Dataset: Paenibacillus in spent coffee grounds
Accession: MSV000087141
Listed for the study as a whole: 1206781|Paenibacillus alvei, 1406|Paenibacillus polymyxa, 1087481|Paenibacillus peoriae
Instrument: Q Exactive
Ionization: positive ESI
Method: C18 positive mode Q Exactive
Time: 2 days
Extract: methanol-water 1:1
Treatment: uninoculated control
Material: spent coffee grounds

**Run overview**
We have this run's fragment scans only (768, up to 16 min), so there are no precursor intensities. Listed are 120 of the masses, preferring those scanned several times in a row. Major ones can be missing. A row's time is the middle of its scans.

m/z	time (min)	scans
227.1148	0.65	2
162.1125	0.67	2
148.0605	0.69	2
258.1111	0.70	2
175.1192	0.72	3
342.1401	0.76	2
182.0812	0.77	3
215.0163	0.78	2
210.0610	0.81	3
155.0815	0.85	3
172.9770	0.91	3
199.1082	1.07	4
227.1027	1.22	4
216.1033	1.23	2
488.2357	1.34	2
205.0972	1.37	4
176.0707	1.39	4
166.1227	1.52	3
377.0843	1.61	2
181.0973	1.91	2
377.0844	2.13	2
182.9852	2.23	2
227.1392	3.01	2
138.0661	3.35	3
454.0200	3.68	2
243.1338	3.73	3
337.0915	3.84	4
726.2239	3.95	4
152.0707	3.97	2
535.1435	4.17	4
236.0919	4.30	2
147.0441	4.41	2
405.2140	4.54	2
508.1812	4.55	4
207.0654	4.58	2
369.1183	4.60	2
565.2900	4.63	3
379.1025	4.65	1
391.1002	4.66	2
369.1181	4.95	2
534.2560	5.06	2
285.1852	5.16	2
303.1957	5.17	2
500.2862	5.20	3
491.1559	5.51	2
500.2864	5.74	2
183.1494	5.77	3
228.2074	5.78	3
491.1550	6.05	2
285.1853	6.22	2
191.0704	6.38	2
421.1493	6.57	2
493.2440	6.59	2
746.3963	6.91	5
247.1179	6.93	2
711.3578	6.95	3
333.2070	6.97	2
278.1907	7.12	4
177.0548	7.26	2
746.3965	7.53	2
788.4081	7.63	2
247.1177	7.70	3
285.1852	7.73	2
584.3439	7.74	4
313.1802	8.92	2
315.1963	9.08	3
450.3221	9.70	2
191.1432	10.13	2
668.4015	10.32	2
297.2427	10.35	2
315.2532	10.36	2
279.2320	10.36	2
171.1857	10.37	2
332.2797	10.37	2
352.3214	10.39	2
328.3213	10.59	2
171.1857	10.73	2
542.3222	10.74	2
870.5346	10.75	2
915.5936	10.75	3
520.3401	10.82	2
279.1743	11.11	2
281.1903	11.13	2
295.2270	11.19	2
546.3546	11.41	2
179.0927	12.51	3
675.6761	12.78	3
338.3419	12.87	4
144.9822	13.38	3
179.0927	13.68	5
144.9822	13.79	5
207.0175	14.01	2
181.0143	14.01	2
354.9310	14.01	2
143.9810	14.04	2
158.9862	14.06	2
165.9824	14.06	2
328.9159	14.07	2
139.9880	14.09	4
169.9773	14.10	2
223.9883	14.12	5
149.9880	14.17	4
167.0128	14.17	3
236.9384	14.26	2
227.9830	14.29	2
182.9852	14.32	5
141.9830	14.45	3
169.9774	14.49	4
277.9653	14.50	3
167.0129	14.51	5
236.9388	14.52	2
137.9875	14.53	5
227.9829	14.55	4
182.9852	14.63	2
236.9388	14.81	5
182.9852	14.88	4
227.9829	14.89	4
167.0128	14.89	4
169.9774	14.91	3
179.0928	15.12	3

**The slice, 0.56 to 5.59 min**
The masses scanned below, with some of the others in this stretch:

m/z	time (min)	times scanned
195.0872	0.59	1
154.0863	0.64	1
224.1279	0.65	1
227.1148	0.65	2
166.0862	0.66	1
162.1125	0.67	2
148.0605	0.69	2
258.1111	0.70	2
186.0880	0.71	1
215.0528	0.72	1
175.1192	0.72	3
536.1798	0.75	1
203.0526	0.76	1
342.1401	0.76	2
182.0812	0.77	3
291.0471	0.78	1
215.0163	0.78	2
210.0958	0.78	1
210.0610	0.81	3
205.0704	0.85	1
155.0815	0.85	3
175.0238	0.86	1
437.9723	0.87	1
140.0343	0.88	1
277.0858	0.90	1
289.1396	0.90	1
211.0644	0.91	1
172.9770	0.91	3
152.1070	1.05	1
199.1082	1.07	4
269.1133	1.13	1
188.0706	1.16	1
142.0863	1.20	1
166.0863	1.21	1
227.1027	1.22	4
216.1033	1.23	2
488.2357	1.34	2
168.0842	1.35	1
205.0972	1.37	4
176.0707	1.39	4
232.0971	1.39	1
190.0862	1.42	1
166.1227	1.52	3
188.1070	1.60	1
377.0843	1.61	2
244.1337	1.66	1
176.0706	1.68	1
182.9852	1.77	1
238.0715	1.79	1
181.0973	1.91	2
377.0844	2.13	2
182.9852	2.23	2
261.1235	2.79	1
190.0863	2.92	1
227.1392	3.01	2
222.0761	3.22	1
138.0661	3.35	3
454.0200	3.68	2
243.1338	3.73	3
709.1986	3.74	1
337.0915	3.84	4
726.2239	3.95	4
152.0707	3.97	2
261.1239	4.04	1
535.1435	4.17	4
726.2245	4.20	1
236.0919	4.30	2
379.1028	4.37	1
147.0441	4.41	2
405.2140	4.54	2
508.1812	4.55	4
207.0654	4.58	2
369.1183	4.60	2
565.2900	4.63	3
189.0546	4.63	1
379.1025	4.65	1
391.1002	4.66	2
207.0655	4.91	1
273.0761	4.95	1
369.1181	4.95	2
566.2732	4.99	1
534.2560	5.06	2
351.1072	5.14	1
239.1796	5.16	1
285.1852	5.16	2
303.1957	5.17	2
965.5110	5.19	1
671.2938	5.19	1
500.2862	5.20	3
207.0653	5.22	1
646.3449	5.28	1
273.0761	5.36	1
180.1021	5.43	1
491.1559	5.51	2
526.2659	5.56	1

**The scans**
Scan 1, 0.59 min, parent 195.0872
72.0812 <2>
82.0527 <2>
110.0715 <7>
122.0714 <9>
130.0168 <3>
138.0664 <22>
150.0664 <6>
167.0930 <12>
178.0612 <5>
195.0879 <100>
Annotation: Ion formula C8H11N4O2+; adduct and structure open. Confidence 1.00.
Peak assignments: 110.0715 C5H8N3+; 122.0714 C6H8N3+; 138.0664 C6H8N3O+; 150.0664 C7H8N3O+; 167.0930 C7H11N4O+; 178.0612 C8H8N3O2+; 195.0879 precursor

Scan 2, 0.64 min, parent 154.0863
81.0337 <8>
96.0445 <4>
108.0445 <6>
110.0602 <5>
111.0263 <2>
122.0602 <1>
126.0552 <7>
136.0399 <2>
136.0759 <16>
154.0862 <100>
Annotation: Ion formula C8H12NO2+; adduct and structure open. Confidence 0.99.
Candidates for C8H11NO2 [M+H]+, with the chance of each: 4-(2-hydroxyethylamino)phenol, OCCNc1ccc(O)cc1 0.20; 3-(furan-2-ylmethylideneamino)propan-1-ol, OCCCN=Cc1ccco1 0.10; not listed 0.70
Peak assignments: 81.0337 C5H5O+; 96.0445 C5H6NO+; 108.0445 C6H6NO+; 110.0602 C6H8NO+; 122.0602 C7H8NO+; 126.0552 C6H8NO2+; 136.0759 C8H10NO+; 154.0862 precursor

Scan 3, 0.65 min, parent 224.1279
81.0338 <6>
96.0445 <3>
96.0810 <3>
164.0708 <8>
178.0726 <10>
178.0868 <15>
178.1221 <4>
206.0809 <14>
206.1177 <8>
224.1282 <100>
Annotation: Ion formula probably C12H18NO3+. Confidence 0.86.
Peak assignments: 81.0338 C5H5O+; 96.0445 C5H6NO+; 96.0810 C6H10N+; 164.0708 C9H10NO2+; 178.0868 C10H12NO2+; 178.1221 C11H16NO+; 206.1177 C12H16NO2+; 224.1282 precursor

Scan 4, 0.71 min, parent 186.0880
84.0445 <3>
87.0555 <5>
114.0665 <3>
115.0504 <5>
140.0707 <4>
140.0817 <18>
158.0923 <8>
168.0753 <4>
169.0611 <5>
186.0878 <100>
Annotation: Ion formula C7H12N3O3+; adduct and structure open. Confidence 0.97.
Peak assignments: 84.0445 C4H6NO+; 87.0555 C3H7N2O+; 114.0665 C4H8N3O+; 115.0504 C4H7N2O2+; 140.0817 C6H10N3O+; 158.0923 C6H12N3O2+; 169.0611 C7H9N2O3+; 186.0878 precursor

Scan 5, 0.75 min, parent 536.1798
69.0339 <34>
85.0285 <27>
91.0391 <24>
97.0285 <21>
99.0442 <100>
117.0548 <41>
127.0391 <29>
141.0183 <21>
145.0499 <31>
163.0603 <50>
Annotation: C18H34NO17+; most likely C18H30O17 as [M+NH4]+. No structure assigned. Confidence 0.99.
Peak assignments: 69.0339 C4H5O+; 85.0285 C4H5O2+; 91.0391 C3H7O3+; 97.0285 C5H5O2+; 99.0442 C5H7O2+; 117.0548 C5H9O3+; 127.0391 C6H7O3+; 141.0183 C6H5O4+; 145.0499 C6H9O4+; 163.0603 C6H11O5+

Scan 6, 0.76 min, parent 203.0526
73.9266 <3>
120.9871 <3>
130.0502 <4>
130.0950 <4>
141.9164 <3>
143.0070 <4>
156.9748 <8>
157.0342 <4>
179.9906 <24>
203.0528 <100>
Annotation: Ion formula C6H12NaO6+; adduct and structure open. This ion alone may not settle the call.

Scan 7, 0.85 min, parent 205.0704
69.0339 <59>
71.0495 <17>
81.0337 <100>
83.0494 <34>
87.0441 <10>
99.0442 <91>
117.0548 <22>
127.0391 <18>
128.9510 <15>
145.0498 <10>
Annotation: C8H13O6+; most likely C8H12O6 as [M+H]+. No structure assigned. Confidence 0.86.
Peak assignments: 69.0339 C4H5O+; 71.0495 C4H7O+; 81.0337 C5H5O+; 83.0494 C5H7O+; 87.0441 C4H7O2+; 99.0442 C5H7O2+; 117.0548 C5H9O3+; 127.0391 C6H7O3+; 145.0498 C6H9O4+

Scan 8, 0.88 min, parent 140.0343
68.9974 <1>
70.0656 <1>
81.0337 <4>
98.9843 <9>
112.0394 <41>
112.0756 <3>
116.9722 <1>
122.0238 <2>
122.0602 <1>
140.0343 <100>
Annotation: C6H6NO3+; most likely C6H5NO3 as [M+H]+. No structure assigned. Confidence 0.93.
Candidates for C6H5NO3 [M+H]+, with the chance of each: 5-Hydroxypicolinic acid, O=C(O)c1ccc(O)cn1 0.07; 3-hydroxypicolinic acid, O=C(O)c1ncccc1O 0.04; 3-hydroxy-4-oxo-1H-pyridine-2-carbaldehyde, O=Cc1[nH]ccc(=O)c1O 0.03; not listed 0.86
Peak assignments: 81.0337 C5H5O+; 112.0394 C5H6NO2+; 122.0238 C6H4NO2+; 140.0343 precursor

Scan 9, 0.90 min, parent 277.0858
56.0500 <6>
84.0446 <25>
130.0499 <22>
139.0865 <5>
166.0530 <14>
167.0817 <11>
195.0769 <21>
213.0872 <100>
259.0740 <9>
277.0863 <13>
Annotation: Ion formula C10H17N2O5S+; adduct and structure open. Confidence 1.00. Likely class: Carboxylic acids and derivatives.
Peak assignments: 56.0500 C3H6N+; 84.0446 C4H6NO+; 130.0499 C5H8NO3+; 139.0865 C7H11N2O+; 166.0530 C5H12NO3S+; 167.0817 C8H11N2O2+; 195.0769 C9H11N2O3+; 213.0872 C9H13N2O4+; 259.0740 C10H15N2O4S+; 277.0863 precursor

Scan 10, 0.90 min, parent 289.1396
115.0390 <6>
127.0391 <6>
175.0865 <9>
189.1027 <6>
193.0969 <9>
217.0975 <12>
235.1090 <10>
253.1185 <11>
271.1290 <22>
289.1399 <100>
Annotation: C12H21N2O6+; most likely C12H20N2O6 as [M+H]+. No structure assigned. Confidence 0.96. Likely class: Diazines.
Candidates for C12H20N2O6 [M+H]+, with the chance of each: 4-[6-(2,3,4-trihydroxybutyl)pyrazin-2-yl]butane-1,2,3-triol, OCC(O)C(O)Cc1cncc(CC(O)C(O)CO)n1 0.13; 1-[5-(3,4-dihydroxybutyl)pyrazin-2-yl]butane-1,2,3,4-tetrol, OCC(O)CCc1cnc(C(O)C(O)C(O)CO)cn1 0.09; 4-[5-(2,3,4-trihydroxybutyl)pyrazin-2-yl]butane-1,2,3-triol, OCC(O)C(O)Cc1cnc(CC(O)C(O)CO)cn1 (in silico) 0.06; 1-[5-(4,4-dihydroxybutyl)pyrazin-2-yl]butane-1,2,3,4-tetrol, OCC(O)C(O)C(O)c1cnc(CCCC(O)O)cn1 0.03; not listed 0.69
Peak assignments: 115.0390 C5H7O3+; 127.0391 C6H7O3+; 175.0865 C10H11N2O+; 189.1027 C11H13N2O+; 193.0969 C10H13N2O2+; 217.0975 C12H13N2O2+; 253.1185 C12H17N2O4+; 271.1290 C12H19N2O5+; 289.1399 precursor

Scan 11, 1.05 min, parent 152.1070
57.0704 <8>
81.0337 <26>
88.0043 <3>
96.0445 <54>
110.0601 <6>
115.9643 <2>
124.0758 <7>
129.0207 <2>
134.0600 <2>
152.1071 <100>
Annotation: Ion formula C9H14NO+; adduct and structure open. Confidence 1.00.
Candidates for C9H13NO [M+H]+, with the chance of each: N-butyl-1-(furan-2-yl)methanimine, CCCCN=Cc1ccco1 0.46; 1-(furan-2-yl)-N-isobutylmethanimine, CC(C)CN=Cc1ccco1 0.09; not listed 0.45
Peak assignments: 57.0704 C4H9+; 81.0337 C5H5O+; 96.0445 C5H6NO+; 110.0601 C6H8NO+; 124.0758 C7H10NO+; 152.1071 precursor

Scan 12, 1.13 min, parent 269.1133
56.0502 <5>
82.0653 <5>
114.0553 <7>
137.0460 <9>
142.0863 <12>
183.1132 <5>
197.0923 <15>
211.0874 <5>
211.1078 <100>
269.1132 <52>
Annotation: C12H17N2O5+; most likely C12H16N2O5 as [M+H]+. No structure assigned. Confidence 0.90.
Peak assignments: 56.0502 C3H6N+; 82.0653 C5H8N+; 114.0553 C5H8NO2+; 142.0863 C7H12NO2+; 183.1132 C9H15N2O2+; 197.0923 C9H13N2O3+; 211.1078 C10H15N2O3+; 269.1132 precursor

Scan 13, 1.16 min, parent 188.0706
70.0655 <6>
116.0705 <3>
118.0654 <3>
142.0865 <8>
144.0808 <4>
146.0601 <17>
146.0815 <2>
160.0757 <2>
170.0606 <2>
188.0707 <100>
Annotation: Ion formula C11H10NO2+; adduct and structure open. Confidence 1.00.
Peak assignments: 118.0654 C8H8N+; 144.0808 C10H10N+; 146.0601 C9H8NO+; 160.0757 C10H10NO+; 170.0606 C11H8NO+; 188.0707 precursor

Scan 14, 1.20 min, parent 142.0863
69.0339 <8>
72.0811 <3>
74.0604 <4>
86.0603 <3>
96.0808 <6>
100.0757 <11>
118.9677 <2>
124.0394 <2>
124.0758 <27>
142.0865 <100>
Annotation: Ion formula C7H12NO2+; adduct and structure open. Confidence 0.99.
Peak assignments: 69.0339 C4H5O+; 72.0811 C4H10N+; 74.0604 C3H8NO+; 86.0603 C4H8NO+; 96.0808 C6H10N+; 100.0757 C5H10NO+; 124.0758 C7H10NO+; 142.0865 precursor

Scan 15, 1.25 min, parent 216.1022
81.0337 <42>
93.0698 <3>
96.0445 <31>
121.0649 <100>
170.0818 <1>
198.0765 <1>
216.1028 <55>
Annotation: C13H14NO2+; most likely C13H13NO2 as [M+H]+. No structure assigned. Confidence 0.78.
Peak assignments: 81.0337 C5H5O+; 96.0445 C5H6NO+; 121.0649 C8H9O+; 216.1028 precursor

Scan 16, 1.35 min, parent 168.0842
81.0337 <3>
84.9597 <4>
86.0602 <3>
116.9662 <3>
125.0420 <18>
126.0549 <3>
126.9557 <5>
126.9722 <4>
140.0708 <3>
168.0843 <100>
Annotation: Ion formula probably C9H14NS+.

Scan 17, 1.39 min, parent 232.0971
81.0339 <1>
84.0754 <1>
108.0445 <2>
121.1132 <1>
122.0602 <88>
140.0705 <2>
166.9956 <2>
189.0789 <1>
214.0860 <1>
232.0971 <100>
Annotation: Ion formula C13H14NO3+; adduct and structure open. Confidence 0.99.
Peak assignments: 122.0602 C7H8NO+; 232.0971 precursor

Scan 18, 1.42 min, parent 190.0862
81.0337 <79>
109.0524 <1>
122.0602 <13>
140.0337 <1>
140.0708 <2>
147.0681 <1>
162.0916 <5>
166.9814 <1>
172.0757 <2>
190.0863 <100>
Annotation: Ion formula C11H12NO2+; adduct and structure open. Confidence 0.99.
Candidates for C11H11NO2 [M+H]+, with the chance of each: 4-(furan-2-ylmethylamino)phenol, Oc1ccc(NCc2ccco2)cc1 0.07; 2-Acetyl-1-furfurylpyrrole, CC(=O)c1cccn1Cc1ccco1 0.05; not listed 0.88
Peak assignments: 81.0337 C5H5O+; 122.0602 C7H8NO+; 162.0916 C10H12NO+; 190.0863 precursor

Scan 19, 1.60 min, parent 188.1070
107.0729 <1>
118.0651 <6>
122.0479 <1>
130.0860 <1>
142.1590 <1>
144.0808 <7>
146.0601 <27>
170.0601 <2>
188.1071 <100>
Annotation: Ion formula C12H14NO+; adduct and structure open. Confidence 0.99.
Candidates for C12H13NO [M+H]+, with the chance of each: 1-propan-2-ylindole-3-carbaldehyde, CC(C)n1cc(C=O)c2ccccc21 0.17; not listed 0.83
Peak assignments: 118.0651 C8H8N+; 144.0808 C10H10N+; 146.0601 C9H8NO+; 188.1071 precursor

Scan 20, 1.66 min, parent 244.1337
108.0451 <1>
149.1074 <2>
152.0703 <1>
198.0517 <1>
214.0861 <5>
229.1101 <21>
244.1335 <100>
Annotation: C15H18NO2+; most likely C15H17NO2 as [M+H]+. No structure assigned. Confidence 0.83.
Peak assignments: 152.0703 C8H10NO2+; 214.0861 C13H12NO2+; 229.1101 C14H15NO2+•; 244.1335 precursor

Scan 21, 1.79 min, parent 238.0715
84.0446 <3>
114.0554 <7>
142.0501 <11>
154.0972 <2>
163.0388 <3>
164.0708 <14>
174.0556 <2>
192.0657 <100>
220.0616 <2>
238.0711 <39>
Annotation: C11H12NO5+; most likely C11H11NO5 as [M+H]+. No structure assigned. Confidence 0.72. Likely class: Carboxylic acids and derivatives.
Candidates, with the chance of each: O=C(CN1C(=O)CCC1C(=O)O)c1ccco1 as [M+H]+ 0.22; 2-[[2-(furan-2-yl)-2-oxoethyl]amino]pentanedioic acid, O=C(O)CCC(NCC(=O)c1ccco1)C(=O)O as [M+H-H2O]+ 0.11; not listed 0.67
Peak assignments: 114.0554 C5H8NO2+; 142.0501 C6H8NO3+; 164.0708 C9H10NO2+; 192.0657 C10H10NO3+; 238.0711 precursor

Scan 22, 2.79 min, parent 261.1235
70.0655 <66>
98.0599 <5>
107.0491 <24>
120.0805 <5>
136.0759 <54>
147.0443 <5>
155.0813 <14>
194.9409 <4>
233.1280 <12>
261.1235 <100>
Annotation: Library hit: cyclo(tyrosyl-prolyl); C14H16N2O3; [M+H]+; O=C1C(Cc2ccc(O)cc2)N=C(O)C2CCCN12. (Organic acids and derivatives / Carboxylic acids and derivatives).
Peak assignments: 70.0655 C4H8N+ pyrrolinium (proline/pyrrolidine immonium); 98.0599 C5H8NO+; 107.0491 C7H7O+ hydroxybenzyl; 136.0759 C8H10NO+ tyrosine immonium; 147.0443 C9H7O2+; 155.0813 C7H11N2O2+ (piece *C1N=C(O)C2CCCN2C1=O); 233.1280 C13H17N2O2+; 261.1235 precursor

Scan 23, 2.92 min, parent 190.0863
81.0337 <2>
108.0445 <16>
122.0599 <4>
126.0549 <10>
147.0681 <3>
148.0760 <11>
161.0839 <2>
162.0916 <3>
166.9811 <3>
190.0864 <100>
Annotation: Ion formula C11H12NO2+; adduct and structure open. Confidence 0.99.
Peak assignments: 81.0337 C5H5O+; 108.0445 C6H6NO+; 122.0599 C7H8NO+; 126.0549 C6H8NO2+; 147.0681 C9H9NO+•; 148.0760 C9H10NO+; 161.0839 C10H11NO+•; 162.0916 C10H12NO+; 190.0864 precursor

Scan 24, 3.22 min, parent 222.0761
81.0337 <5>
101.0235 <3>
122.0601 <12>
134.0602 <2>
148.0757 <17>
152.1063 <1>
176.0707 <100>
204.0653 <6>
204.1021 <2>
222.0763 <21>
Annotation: C11H12NO4+; most likely C11H11NO4 as [M+H]+. No structure assigned. Confidence 0.97.
Peak assignments: 81.0337 C5H5O+; 122.0601 C7H8NO+; 148.0757 C9H10NO+; 176.0707 C10H10NO2+; 204.0653 C11H10NO3+; 222.0763 precursor

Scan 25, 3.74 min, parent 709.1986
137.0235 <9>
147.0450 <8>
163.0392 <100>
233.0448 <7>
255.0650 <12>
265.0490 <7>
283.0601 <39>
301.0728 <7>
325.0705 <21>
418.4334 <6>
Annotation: [2M+H]+ of C16H18O9; best candidate, uncertain: Chlorogenic Acid, O=C(C=Cc1ccc(O)c(O)c1)OC1CC(O)(C(=O)O)CC(O)C1O. This ion alone may not settle the call. Confidence 0.55.
Peak assignments: 137.0235 C7H5O3+; 147.0450 C9H7O2+; 163.0392 C9H7O3+; 233.0448 C12H9O5+; 255.0650 C15H11O4+; 265.0490 C16H9O4+; 283.0601 C16H11O5+; 325.0705 C18H13O6+

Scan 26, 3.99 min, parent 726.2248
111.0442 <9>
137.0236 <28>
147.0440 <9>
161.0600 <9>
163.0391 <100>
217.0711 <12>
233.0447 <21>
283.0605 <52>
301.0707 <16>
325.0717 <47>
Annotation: Ion formula probably C32H40NO18+. Confidence 0.62.
Peak assignments: 111.0442 C6H7O2+; 137.0236 C7H5O3+; 147.0440 C9H7O2+; 161.0600 C10H9O2+; 163.0391 C9H7O3+; 217.0711 C9H13O6+; 233.0447 C12H9O5+; 283.0605 C16H11O5+; 301.0707 C16H13O6+; 325.0717 C18H13O6+

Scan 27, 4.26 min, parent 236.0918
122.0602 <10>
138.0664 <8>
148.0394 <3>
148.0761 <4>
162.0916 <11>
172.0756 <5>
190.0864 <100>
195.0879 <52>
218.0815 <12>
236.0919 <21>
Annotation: Ion formula C12H14NO4+; adduct and structure open. Confidence 1.00.
Candidates for C12H13NO4 [M+H]+, with the chance of each: 2-methyl-2-(3-oxo-4H-1,4-benzoxazin-2-yl)propanoic acid, CC(C)(C(=O)O)C1Oc2ccccc2NC1=O 0.14; not listed 0.86
Peak assignments: 122.0602 C7H8NO+; 162.0916 C10H12NO+; 172.0756 C11H10NO+; 190.0864 C11H12NO2+; 218.0815 C12H12NO3+; 236.0919 precursor

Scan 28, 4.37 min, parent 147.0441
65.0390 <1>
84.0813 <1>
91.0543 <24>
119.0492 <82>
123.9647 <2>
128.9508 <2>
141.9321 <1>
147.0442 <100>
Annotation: Ion formula C9H7O2+; adduct and structure open. Confidence 1.00.
Peak assignments: 91.0543 C7H7+; 119.0492 C8H7O+; 147.0442 precursor

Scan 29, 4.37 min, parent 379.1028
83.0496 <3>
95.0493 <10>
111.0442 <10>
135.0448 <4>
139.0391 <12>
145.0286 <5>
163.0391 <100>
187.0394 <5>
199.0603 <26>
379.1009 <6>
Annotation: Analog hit: Chlorogenic Acid | O=C(C=Cc1ccc(O)c(O)c1)OC1CC(O)(C(=O)O)CC(O)C1O | [M+H-H2O]+ | delta +42.0106 | +C2H2O. That gives C18H19O9+. The scaffold is a hypothesis.
Peak assignments: 83.0496 C5H7O+; 95.0493 C6H7O+; 111.0442 C6H7O2+; 135.0448 C8H7O2+; 139.0391 C7H7O3+; 145.0286 C9H5O2+; 163.0391 C9H7O3+; 187.0394 C11H7O3+; 379.1009 precursor

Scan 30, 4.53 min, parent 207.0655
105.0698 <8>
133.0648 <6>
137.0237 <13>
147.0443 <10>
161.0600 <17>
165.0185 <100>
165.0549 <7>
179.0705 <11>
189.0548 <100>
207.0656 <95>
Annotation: Ion formula C11H11O4+; adduct and structure open. Confidence 0.99.
Peak assignments: 105.0698 C8H9+; 133.0648 C9H9O+; 137.0237 C7H5O3+; 147.0443 C9H7O2+; 161.0600 C10H9O2+; 165.0185 C8H5O4+; 165.0549 C9H9O3+; 179.0705 C10H11O3+; 189.0548 C11H9O3+; 207.0656 precursor

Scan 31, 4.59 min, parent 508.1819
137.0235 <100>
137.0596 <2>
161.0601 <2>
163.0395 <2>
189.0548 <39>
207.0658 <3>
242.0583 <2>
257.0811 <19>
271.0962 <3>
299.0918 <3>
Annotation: Ion formula probably C24H30NO11+. This ion alone may not settle the call. Confidence 0.68.
Peak assignments: 137.0235 C7H5O3+; 189.0548 C11H9O3+; 257.0811 C15H13O4+

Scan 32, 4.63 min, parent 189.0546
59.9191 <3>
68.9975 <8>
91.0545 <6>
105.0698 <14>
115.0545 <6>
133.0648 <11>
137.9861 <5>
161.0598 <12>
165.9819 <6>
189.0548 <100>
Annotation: Ion formula C11H9O3+; adduct and structure open. Confidence 1.00.
Peak assignments: 68.9975 C3HO2+; 91.0545 C7H7+; 105.0698 C8H9+; 115.0545 C9H7+; 133.0648 C9H9O+; 161.0598 C10H9O2+; 189.0548 precursor

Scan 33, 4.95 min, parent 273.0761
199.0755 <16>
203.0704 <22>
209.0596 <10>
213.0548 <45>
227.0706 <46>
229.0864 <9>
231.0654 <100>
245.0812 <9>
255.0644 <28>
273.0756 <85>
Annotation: Ion formula C15H13O5+; adduct and structure open. Confidence 1.00.
Peak assignments: 199.0755 C13H11O2+; 203.0704 C12H11O3+; 209.0596 C14H9O2+; 213.0548 C13H9O3+; 227.0706 C14H11O3+; 229.0864 C14H13O3+; 231.0654 C13H11O4+; 245.0812 C14H13O4+; 273.0756 precursor

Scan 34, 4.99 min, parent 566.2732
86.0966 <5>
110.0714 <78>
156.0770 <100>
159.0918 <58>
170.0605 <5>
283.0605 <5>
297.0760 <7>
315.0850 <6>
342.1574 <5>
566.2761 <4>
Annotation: C28H36N7O6+; most likely C28H35N7O6 as [M+H]+. No structure assigned. Confidence 0.98. Likely class: Polypeptides.
Candidates, with the chance of each: CCC(C)C(NC(=O)C1CCC(=O)N1)C(=O)NC(Cc1c[nH]c2ccccc12)C(=O)NC(Cc1cnc[nH]1)C(=O)O as [M+H]+ (in silico) 0.14; CC(C)CC(NC(=O)C1CCC(=O)N1)C(=O)NC(Cc1c[nH]c2ccccc12)C(=O)NC(Cc1cnc[nH]1)C(=O)O as [M+H]+ (in silico) 0.04; CCC(C)C(NC(=O)C(N)CCC(=O)O)C(=O)NC(Cc1c[nH]c2ccccc12)C(=O)NC(Cc1cnc[nH]1)C(=O)O as [M+H-H2O]+ (in silico) 0.03; not listed 0.79
Peak assignments: 86.0966 C5H12N+; 110.0714 C5H8N3+; 156.0770 C6H10N3O2+; 159.0918 C10H11N2+; 170.0605 C11H8NO+; 283.0605 C16H11O5+; 297.0760 C17H13O5+; 342.1574 C17H20N5O3+; 566.2761 precursor

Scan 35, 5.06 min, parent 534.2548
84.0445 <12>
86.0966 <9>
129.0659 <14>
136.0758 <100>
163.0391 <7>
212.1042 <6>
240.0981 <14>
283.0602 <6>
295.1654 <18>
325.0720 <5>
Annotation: C25H36N5O8+; most likely C25H35N5O8 as [M+H]+. No structure assigned. Confidence 0.99. Likely class: Polypeptides.
Candidates for C25H35N5O8 [M+H]+, with the chance of each: CC(C)CC(NC(=O)C(Cc1ccc(O)cc1)NC(=O)C(CCC(N)=O)NC(=O)C1CCC(=O)N1)C(=O)O (in silico) 0.10; CCC(C)C(NC(=O)C(Cc1ccc(O)cc1)NC(=O)C(CCC(N)=O)NC(=O)C1CCC(=O)N1)C(=O)O (in silico) 0.03; not listed 0.87
Peak assignments: 84.0445 C4H6NO+; 86.0966 C5H12N+; 129.0659 C5H9N2O2+; 136.0758 C8H10NO+; 163.0391 C9H7O3+; 240.0981 C10H14N3O4+; 283.0602 C16H11O5+; 295.1654 C15H23N2O4+

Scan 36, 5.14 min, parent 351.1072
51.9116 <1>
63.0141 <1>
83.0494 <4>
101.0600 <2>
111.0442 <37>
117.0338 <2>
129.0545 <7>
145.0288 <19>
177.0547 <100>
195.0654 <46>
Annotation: Ion formula C17H19O8+; adduct and structure open. Confidence 0.99.
Peak assignments: 83.0494 C5H7O+; 111.0442 C6H7O2+; 129.0545 C6H9O3+; 145.0288 C9H5O2+; 177.0547 C10H9O3+; 195.0654 C10H11O4+

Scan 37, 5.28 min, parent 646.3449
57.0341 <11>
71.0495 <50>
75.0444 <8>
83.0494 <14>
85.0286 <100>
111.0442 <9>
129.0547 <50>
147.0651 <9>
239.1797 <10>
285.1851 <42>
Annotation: C31H52NO13+; most likely C31H48O13 as [M+NH4]+. No structure assigned. Confidence 0.96. Likely class: Prenol lipids.
Candidates for C31H48O13 [M+NH4]+, with the chance of each: C=C1C2CCC3C4(C)CC(OC5OC(CO)C(O)C(O)C5OC5OC(C)C(O)C(O)C5O)CC(C(=O)O)C4CCC3(C2)C1O (in silico) 0.17; not listed 0.83
Peak assignments: 57.0341 C3H5O+; 71.0495 C4H7O+; 75.0444 C3H7O2+; 83.0494 C5H7O+; 85.0286 C4H5O2+; 111.0442 C6H7O2+; 129.0547 C6H9O3+; 147.0651 C6H11O4+; 239.1797 C18H23+; 285.1851 C19H25O2+

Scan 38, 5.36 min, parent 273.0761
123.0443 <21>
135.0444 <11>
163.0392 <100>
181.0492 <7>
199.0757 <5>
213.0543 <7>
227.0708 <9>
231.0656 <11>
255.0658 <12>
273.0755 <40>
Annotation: Ion formula C15H13O5+; adduct and structure open. Confidence 1.00.
Peak assignments: 123.0443 C7H7O2+; 135.0444 C8H7O2+; 163.0392 C9H7O3+; 181.0492 C9H9O4+; 199.0757 C13H11O2+; 213.0543 C13H9O3+; 227.0708 C14H11O3+; 231.0656 C13H11O4+; 255.0658 C15H11O4+; 273.0755 precursor

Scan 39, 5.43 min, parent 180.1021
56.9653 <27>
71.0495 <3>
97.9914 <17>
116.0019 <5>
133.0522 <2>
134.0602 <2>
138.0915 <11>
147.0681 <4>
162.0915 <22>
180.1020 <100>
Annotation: Ion formula probably C10H14NO2+.

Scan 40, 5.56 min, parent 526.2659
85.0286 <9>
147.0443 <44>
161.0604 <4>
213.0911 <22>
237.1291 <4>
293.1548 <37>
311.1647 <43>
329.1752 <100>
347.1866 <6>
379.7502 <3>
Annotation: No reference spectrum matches. No confident formula. Low-mass fragments fit 85.0286 C4H5O2+.

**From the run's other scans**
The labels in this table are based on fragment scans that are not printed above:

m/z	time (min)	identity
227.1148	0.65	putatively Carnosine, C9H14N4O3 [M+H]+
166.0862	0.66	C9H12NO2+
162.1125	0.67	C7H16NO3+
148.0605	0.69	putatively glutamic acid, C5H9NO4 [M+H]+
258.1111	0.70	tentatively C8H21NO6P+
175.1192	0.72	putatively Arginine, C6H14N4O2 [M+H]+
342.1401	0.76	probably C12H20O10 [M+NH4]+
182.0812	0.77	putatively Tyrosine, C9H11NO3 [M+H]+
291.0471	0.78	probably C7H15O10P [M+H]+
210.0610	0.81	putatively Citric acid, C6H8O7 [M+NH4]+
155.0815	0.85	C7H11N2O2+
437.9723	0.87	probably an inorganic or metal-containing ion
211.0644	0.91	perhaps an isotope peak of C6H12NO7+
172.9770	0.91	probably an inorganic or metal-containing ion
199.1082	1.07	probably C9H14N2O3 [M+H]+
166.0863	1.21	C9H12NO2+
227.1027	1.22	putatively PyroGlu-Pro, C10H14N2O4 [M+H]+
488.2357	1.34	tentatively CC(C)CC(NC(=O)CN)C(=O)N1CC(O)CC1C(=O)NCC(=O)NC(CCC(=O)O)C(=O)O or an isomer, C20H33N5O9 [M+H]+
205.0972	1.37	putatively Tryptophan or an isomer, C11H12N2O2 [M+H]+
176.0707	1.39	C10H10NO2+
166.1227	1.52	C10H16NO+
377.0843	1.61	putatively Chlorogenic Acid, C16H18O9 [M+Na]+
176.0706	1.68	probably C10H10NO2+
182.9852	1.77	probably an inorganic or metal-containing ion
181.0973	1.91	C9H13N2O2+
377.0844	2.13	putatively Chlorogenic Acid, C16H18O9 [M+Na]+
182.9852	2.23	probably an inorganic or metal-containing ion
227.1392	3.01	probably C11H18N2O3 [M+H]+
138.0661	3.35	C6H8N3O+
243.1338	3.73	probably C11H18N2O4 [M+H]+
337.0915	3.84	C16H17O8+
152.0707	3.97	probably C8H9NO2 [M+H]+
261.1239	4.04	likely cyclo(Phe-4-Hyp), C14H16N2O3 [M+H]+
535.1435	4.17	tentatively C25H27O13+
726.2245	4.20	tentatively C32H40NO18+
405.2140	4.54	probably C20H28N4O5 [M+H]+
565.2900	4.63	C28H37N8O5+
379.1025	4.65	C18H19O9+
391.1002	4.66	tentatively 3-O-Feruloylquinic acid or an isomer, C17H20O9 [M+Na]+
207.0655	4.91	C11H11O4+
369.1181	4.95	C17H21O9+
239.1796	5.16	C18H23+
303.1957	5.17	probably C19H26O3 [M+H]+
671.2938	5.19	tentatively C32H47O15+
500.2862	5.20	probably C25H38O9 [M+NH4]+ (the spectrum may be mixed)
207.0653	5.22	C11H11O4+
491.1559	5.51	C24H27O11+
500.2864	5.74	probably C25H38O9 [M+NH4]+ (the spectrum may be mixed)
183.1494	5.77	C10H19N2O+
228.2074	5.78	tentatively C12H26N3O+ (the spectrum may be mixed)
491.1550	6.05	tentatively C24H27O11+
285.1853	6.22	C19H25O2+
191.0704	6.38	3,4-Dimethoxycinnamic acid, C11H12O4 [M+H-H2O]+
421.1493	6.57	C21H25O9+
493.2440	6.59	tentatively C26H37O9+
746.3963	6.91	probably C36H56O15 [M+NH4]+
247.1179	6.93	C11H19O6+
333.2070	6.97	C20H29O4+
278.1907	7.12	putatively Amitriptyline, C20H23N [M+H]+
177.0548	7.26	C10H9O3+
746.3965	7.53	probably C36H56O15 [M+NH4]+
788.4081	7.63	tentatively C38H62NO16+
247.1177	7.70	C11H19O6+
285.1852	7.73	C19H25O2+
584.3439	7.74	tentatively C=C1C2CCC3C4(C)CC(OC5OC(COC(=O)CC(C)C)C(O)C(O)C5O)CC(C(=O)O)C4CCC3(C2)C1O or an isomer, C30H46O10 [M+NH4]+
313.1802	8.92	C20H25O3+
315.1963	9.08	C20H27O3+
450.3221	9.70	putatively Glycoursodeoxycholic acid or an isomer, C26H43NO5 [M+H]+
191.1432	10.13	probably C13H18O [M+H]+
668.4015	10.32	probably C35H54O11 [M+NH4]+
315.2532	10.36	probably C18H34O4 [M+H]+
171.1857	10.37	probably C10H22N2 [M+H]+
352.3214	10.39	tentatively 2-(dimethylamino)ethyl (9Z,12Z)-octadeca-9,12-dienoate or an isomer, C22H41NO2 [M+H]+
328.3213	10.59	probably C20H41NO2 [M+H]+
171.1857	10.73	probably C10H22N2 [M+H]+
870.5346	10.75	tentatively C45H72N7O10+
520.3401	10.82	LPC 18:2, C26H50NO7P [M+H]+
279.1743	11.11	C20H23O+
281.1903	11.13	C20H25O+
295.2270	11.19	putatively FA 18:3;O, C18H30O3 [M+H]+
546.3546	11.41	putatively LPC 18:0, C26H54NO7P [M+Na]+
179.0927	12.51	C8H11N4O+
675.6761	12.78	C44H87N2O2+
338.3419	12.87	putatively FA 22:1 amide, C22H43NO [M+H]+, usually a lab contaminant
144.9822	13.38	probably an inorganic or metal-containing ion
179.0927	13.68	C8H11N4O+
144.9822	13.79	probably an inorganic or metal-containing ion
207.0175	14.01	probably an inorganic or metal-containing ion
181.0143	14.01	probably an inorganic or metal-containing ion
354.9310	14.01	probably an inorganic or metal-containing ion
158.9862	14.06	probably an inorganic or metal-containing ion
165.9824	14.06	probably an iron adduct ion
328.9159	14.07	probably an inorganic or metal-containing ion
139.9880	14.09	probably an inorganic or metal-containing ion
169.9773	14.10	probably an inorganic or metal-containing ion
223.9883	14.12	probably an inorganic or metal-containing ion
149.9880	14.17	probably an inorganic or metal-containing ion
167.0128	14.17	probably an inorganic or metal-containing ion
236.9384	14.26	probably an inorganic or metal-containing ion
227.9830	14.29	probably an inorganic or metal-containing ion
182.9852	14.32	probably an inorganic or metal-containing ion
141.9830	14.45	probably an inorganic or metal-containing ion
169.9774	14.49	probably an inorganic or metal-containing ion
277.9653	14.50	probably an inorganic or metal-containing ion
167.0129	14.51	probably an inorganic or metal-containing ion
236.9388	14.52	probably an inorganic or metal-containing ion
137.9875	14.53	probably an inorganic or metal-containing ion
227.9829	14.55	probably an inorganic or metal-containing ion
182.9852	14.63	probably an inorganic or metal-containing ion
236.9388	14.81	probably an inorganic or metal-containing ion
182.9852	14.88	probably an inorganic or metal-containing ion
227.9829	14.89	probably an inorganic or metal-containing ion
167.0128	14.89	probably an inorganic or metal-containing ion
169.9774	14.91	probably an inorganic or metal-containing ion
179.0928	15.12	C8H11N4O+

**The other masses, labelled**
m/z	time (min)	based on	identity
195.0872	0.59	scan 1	C8H11N4O2+
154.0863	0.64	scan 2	C8H12NO2+
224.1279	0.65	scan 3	tentatively C12H18NO3+
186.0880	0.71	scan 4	C7H12N3O3+
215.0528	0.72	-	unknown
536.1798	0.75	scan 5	probably C18H30O17 [M+NH4]+
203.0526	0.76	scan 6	probably C6H12NaO6+
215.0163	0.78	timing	probably [M+Na]+ of the molecule that gives 210.0610 (putatively Citric acid)
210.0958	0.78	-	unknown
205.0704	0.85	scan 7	probably C8H12O6 [M+H]+
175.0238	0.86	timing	probably [M+H-H2O]+ of the molecule that gives 210.0610 (putatively Citric acid)
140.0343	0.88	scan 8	probably C6H5NO3 [M+H]+
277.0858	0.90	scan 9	C10H17N2O5S+
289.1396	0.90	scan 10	probably C12H20N2O6 [M+H]+
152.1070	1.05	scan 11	C9H14NO+
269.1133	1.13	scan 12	probably C12H16N2O5 [M+H]+
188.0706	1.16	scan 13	C11H10NO2+
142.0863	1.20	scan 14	C7H12NO2+
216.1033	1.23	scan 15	probably C13H13NO2 [M+H]+
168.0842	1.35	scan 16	tentatively C9H14NS+
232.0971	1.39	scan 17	C13H14NO3+
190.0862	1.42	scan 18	C11H12NO2+
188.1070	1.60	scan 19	C12H14NO+
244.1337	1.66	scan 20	probably C15H17NO2 [M+H]+
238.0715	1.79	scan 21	probably C11H11NO5 [M+H]+
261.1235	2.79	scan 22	putatively cyclo(tyrosyl-prolyl), C14H16N2O3 [M+H]+
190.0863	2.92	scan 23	C11H12NO2+
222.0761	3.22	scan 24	probably C11H11NO4 [M+H]+
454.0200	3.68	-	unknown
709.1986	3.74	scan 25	tentatively Chlorogenic Acid, C16H18O9 [2M+H]+
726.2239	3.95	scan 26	tentatively C32H40NO18+
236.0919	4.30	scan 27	C12H14NO4+
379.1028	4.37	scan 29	C18H19O9+
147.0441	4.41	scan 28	C9H7O2+
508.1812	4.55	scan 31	tentatively C24H30NO11+
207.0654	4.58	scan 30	C11H11O4+
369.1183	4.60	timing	probably [M+H]+ of the molecule that gives 391.1002 (tentatively 3-O-Feruloylquinic acid or an isomer)
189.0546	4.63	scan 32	C11H9O3+
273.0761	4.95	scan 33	C15H13O5+
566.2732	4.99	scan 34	probably C28H35N7O6 [M+H]+
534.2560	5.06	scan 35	probably C25H35N5O8 [M+H]+
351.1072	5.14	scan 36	C17H19O8+
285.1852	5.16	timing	probably [M+H-H2O]+ of the molecule that gives 303.1957 (C19H26O3)
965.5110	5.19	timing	probably [2M+H]+ of the molecule that gives 500.2862 (C25H38O9)
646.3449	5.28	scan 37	probably C31H48O13 [M+NH4]+
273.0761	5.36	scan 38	C15H13O5+
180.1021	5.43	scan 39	tentatively C10H14NO2+
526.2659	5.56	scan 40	unknown
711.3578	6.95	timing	probably [M+H-H2O]+ of the molecule that gives 746.3963 (C36H56O15)
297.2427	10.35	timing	probably [M+H-H2O]+ of the molecule that gives 315.2532 (C18H34O4)
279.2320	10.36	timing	probably [M+H-2H2O]+ of the molecule that gives 315.2532 (C18H34O4)
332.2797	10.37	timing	probably [M+NH4]+ of the molecule that gives 315.2532 (C18H34O4)
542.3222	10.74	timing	probably [M+Na]+ of the molecule that gives 520.3401 (LPC 18:2)
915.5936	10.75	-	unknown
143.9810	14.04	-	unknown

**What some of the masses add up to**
- At 0.81 min, 3 masses probably come from one molecule, putatively Citric acid (C6H8O7): 210.0610 [M+NH4]+, 215.0163 [M+Na]+ and 175.0238 [M+H-H2O]+.
- At 4.66 min, 2 masses probably come from one molecule, tentatively 3-O-Feruloylquinic acid or an isomer (C17H20O9): 391.1002 [M+Na]+ and 369.1183 [M+H]+.
- At 5.17 min, 2 masses probably come from one molecule, C19H26O3: 303.1957 [M+H]+ and 285.1852 [M+H-H2O]+.
- At 5.20 min, 2 masses probably come from one molecule, C25H38O9: 500.2862 [M+NH4]+ and 965.5110 [2M+H]+.
- At 6.91 min, 2 masses probably come from one molecule, C36H56O15: 746.3963 [M+NH4]+ and 711.3578 [M+H-H2O]+.
- At 10.36 min, 4 masses probably come from one molecule, C18H34O4: 315.2532 [M+H]+, 332.2797 [M+NH4]+, 297.2427 [M+H-H2O]+ and 279.2320 [M+H-2H2O]+.
- At 10.82 min, 2 masses probably come from one molecule, LPC 18:2 (C26H50NO7P): 520.3401 [M+H]+ and 542.3222 [M+Na]+.